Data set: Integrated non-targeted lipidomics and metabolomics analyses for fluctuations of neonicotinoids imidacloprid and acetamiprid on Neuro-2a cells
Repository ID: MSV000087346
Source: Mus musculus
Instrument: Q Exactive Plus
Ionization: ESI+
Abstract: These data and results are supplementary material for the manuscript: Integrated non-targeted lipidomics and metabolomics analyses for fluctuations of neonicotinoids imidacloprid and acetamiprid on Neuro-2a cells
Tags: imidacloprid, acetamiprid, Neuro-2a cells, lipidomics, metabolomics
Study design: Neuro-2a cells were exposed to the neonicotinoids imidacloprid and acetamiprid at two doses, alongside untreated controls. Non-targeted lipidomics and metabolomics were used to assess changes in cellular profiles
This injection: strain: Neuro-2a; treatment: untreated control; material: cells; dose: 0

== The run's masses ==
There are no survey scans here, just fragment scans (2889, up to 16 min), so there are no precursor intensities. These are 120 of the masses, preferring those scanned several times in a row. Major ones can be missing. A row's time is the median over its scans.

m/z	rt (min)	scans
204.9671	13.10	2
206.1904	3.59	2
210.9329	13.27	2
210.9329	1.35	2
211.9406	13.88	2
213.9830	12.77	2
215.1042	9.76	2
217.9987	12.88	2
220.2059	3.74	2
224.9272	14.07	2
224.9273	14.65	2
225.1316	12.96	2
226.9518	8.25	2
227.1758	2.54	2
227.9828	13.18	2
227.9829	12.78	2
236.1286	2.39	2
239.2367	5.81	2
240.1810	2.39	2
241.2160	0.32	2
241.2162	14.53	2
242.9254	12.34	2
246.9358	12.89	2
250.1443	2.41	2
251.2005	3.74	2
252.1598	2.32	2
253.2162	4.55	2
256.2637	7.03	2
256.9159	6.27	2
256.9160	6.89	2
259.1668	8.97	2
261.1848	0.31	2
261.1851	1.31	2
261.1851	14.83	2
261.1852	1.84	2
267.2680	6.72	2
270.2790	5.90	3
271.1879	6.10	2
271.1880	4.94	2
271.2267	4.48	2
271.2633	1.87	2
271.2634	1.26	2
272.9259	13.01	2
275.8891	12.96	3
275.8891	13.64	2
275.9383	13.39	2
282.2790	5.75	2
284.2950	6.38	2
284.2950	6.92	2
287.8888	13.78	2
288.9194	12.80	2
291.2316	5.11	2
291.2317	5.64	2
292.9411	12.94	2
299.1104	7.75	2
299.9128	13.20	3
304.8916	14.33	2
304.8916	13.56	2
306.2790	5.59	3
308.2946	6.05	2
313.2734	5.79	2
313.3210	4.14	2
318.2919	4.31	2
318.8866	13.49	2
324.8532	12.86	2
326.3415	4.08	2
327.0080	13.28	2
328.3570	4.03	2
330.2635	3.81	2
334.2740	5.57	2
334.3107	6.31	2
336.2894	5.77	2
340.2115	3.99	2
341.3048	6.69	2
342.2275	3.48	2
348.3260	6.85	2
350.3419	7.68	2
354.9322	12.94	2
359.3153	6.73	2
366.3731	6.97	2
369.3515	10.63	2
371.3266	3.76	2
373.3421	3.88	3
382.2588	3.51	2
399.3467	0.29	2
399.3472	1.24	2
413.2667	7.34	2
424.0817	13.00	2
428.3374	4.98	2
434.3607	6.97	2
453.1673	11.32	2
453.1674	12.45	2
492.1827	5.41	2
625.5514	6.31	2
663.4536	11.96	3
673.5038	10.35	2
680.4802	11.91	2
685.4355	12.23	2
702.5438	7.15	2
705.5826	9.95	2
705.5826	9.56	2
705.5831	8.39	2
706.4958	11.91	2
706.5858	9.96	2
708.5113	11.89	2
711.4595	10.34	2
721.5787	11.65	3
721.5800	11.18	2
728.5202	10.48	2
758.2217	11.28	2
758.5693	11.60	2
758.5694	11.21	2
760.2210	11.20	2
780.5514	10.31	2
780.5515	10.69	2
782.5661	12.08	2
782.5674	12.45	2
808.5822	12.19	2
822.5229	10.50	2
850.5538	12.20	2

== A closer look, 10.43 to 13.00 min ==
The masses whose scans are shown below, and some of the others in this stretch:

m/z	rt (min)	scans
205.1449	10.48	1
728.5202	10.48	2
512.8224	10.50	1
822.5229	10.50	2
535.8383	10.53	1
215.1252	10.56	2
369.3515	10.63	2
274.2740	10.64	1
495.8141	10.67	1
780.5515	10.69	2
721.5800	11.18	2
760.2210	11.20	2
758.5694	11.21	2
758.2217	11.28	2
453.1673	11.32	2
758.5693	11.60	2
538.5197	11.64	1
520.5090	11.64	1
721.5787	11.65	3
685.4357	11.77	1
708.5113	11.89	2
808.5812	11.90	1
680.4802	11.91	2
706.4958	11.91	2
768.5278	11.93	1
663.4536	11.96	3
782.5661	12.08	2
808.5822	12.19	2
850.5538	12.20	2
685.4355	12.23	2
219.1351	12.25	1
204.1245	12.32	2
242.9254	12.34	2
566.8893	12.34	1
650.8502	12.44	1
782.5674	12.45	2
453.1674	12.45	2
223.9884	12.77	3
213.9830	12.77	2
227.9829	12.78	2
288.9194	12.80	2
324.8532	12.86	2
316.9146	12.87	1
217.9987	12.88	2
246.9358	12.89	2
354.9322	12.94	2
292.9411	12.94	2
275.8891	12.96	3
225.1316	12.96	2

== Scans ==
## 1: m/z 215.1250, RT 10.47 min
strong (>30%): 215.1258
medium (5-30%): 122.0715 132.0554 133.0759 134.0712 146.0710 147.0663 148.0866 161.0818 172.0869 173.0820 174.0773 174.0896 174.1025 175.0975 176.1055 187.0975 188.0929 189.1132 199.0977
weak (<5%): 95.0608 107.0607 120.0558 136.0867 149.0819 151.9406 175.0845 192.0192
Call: By mass alone: 136.0867 C7H10N3+, 134.0712 C7H8N3+, 133.0759 C8H9N2+, 122.0715 C6H8N3+, 120.0558 C6H6N3+, 107.0607 C6H7N2+.

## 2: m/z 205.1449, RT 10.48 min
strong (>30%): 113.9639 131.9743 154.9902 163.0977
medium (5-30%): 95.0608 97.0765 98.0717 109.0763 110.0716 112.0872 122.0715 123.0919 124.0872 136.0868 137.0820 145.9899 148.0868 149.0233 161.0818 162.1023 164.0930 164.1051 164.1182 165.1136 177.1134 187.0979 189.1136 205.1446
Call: Losses from the precursor: C2H4 to 177.1134, C3H6 to 163.0977. By mass alone: 164.1182 C9H14N3+, 148.0868 C8H10N3+, 136.0868 C7H10N3+, 124.0872 C6H10N3+, 123.0919 C7H11N2+, 122.0715 C6H8N3+, 112.0872 C5H10N3+, 110.0716 C5H8N3+, 109.0763 C6H9N2+, 98.0717 C4H8N3+, 97.0765 C5H9N2+, 95.0608 C5H7N2+.

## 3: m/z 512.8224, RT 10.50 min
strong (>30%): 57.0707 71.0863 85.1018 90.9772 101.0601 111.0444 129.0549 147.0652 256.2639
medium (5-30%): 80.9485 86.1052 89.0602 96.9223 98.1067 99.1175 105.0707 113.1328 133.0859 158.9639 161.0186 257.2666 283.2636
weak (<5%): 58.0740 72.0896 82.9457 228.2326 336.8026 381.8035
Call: By mass alone: 129.0549 C6H9O3+, 113.1328 C8H17+, 111.0444 C6H7O2+, 105.0707 C8H9+, 101.0601 C5H9O2+, 99.1175 C7H15+, 89.0602 C4H9O2+, 85.1018 C6H13+, 71.0863 C5H11+, 57.0707 C4H9+.

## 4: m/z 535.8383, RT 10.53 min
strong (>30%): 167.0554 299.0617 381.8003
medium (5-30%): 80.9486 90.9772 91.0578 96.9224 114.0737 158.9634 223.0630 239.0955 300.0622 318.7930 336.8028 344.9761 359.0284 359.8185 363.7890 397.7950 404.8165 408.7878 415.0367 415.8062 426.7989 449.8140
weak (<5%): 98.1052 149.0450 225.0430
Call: Reads as inorganic or metal-containing ion.

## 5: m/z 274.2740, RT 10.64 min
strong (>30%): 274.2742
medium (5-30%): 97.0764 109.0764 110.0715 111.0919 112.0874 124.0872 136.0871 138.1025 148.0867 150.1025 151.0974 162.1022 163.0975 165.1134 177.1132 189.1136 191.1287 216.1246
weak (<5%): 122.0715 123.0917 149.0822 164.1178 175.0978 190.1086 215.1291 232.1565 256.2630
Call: Best ion formula, uncertain: C16H36NO2+.

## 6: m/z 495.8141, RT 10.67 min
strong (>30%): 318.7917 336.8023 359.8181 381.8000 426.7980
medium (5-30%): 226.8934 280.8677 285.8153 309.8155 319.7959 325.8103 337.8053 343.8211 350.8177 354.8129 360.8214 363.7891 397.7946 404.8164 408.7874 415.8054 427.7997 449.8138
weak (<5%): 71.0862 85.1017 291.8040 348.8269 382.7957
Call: Reads as inorganic or metal-containing ion.

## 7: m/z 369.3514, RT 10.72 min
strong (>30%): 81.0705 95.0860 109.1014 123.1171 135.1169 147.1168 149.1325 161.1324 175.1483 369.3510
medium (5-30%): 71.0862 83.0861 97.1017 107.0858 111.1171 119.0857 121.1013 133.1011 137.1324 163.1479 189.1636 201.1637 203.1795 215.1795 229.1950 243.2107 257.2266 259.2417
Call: The ion is C27H45+. Class: Steroids and steroid derivatives.
Peak formulas, by exact mass:
369.3510 precursor
259.2417 C19H31+
257.2266 C19H29+
243.2107 C18H27+
229.1950 C17H25+
215.1795 C16H23+
203.1795 C15H23+
201.1637 C15H21+
189.1636 C14H21+
175.1483 C13H19+
163.1479 C12H19+
161.1324 C12H17+
149.1325 C11H17+
147.1168 C11H15+
137.1324 C10H17+
135.1169 C10H15+
133.1011 C10H13+
123.1171 C9H15+
121.1013 C9H13+
119.0857 C9H11+
111.1171 C8H15+
109.1014 C8H13+
107.0858 C8H11+
97.1017 C7H13+
95.0860 C7H11+
83.0861 C6H11+
81.0705 C6H9+
71.0862 C5H11+

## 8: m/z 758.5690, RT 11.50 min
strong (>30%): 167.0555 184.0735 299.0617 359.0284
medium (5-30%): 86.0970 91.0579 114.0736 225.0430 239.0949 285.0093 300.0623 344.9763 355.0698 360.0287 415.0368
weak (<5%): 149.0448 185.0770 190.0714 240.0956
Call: phosphatidylcholine; PC 34:2; C42H80NO8P; [M+H]+.
Peak formulas, by exact mass:
239.0949 C15H13NO2+•
184.0735 C5H15NO4P+
86.0970 C5H12N+

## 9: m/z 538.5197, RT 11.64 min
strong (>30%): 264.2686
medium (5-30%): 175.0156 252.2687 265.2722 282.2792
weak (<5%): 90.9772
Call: Lipid: Cer 18:1;O2/16:0 (C34H67NO3, [M+H]+).
Peak formulas, by exact mass:
282.2792 C18H36NO+
264.2686 C18H34N+
252.2687 C17H34N+

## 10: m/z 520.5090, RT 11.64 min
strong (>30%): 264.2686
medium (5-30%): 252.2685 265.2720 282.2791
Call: Cer 18:1;O2/16:0, C34H67NO3, [M+H-H2O]+; ceramide by its class-specific fragments.
Peak formulas, by exact mass:
282.2791 C18H36NO+
264.2686 C18H34N+
252.2685 C17H34N+

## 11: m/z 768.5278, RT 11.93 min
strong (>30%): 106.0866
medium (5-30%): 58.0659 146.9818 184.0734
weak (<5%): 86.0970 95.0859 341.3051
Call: By mass alone: 106.0866 C4H12NO2+, 58.0659 C3H8N+.

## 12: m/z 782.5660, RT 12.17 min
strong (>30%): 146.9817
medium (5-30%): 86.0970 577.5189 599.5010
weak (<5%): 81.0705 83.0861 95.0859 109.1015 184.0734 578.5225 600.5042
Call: Lipid PC 34:1 (C42H82NO8P, [M+Na]+); chains and positions are not fixed.
Peak formulas, by exact mass:
599.5010 C37H68NaO4+
146.9817 C2H5NaO4P+
95.0859 C7H11+
86.0970 C5H12N+

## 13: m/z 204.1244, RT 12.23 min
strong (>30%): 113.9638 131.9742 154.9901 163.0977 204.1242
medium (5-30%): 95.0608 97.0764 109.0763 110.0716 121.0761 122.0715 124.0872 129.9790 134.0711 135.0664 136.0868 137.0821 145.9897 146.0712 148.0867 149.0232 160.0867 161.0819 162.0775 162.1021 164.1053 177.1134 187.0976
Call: Best ion formula, uncertain: C10H14N5+. The call may need more than this one scan.

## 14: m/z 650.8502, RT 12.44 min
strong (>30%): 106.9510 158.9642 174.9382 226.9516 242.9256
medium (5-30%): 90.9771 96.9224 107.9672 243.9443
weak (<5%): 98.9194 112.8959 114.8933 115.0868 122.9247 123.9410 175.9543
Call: Reads as inorganic or metal-containing ion.

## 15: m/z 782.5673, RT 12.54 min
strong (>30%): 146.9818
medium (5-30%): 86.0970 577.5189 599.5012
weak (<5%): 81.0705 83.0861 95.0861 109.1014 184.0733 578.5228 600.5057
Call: Lipid PC 34:1 (C42H82NO8P, [M+Na]+); chains and positions are not fixed.
Peak formulas, by exact mass:
599.5012 C37H68NaO4+
146.9818 C2H5NaO4P+
95.0861 C7H11+
86.0970 C5H12N+

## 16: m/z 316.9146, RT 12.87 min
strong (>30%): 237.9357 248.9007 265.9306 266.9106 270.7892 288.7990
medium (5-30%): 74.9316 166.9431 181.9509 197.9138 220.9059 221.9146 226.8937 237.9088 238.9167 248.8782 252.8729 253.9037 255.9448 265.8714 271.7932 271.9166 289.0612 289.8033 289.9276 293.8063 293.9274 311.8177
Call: Reads as inorganic or metal-containing ion.

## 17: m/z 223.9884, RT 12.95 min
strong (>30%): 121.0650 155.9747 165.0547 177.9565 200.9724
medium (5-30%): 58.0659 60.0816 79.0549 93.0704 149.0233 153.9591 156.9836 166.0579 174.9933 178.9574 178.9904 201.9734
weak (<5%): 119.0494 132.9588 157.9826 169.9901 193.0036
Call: Reads as inorganic or metal-containing ion. This scan alone may not settle the call.

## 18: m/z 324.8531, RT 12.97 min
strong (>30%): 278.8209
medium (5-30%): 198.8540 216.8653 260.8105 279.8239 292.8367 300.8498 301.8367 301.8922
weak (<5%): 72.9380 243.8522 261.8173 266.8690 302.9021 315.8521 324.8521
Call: Reads as inorganic or metal-containing ion.

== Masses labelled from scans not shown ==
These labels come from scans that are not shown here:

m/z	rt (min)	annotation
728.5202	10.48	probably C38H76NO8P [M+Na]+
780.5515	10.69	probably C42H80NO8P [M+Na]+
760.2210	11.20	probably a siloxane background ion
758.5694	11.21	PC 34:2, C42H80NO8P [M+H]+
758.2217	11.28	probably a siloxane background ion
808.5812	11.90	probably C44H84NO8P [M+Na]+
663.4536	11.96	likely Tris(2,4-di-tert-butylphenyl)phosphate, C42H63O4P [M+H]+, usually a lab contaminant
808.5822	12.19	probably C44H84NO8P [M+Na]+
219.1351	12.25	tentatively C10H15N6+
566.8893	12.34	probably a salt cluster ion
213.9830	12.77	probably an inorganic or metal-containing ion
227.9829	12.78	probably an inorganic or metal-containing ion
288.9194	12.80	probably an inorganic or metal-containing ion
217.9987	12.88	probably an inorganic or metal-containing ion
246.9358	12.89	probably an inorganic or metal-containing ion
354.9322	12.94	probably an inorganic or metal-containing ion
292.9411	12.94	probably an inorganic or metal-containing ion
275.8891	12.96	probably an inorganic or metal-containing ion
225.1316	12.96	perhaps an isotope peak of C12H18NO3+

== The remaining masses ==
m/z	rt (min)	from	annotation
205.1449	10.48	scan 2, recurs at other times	no label (perhaps background, or a peak's tail)
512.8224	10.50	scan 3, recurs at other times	no label (perhaps background, or a peak's tail)
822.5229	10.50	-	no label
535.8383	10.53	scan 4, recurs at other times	probably an inorganic or metal-containing ion (perhaps background, or a peak's tail)
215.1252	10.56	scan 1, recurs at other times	no label (perhaps background, or a peak's tail)
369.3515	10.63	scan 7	C27H45+
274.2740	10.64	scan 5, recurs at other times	tentatively C16H36NO2+ (perhaps background, or a peak's tail)
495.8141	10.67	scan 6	probably an inorganic or metal-containing ion
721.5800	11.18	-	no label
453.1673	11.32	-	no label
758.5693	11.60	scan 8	PC 34:2, C42H80NO8P [M+H]+
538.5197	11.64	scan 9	Cer 18:1;O2/16:0, C34H67NO3 [M+H]+
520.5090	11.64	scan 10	Cer 18:1;O2/16:0, C34H67NO3 [M+H-H2O]+
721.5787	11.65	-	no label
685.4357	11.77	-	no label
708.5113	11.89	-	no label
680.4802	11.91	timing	probably [M+NH4]+ of the molecule that gives 663.4536 (likely Tris(2,4-di-tert-butylphenyl)phosphate), usually a lab contaminant
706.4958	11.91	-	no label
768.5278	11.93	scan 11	no label
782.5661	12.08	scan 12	PC 34:1, C42H82NO8P [M+Na]+
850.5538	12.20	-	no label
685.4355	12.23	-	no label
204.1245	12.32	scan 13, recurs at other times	tentatively C10H14N5+ (perhaps background, or a peak's tail)
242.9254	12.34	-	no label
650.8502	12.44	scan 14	probably an inorganic or metal-containing ion
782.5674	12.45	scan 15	PC 34:1, C42H82NO8P [M+Na]+
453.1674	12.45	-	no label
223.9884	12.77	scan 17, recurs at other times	probably an inorganic or metal-containing ion (perhaps background, or a peak's tail)
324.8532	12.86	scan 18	probably an inorganic or metal-containing ion
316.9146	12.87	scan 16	probably an inorganic or metal-containing ion

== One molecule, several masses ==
- At 11.96 min, 2 masses probably come from one molecule, likely Tris(2,4-di-tert-butylphenyl)phosphate (C42H63O4P), usually a lab contaminant: 663.4536 [M+H]+ and 680.4802 [M+NH4]+.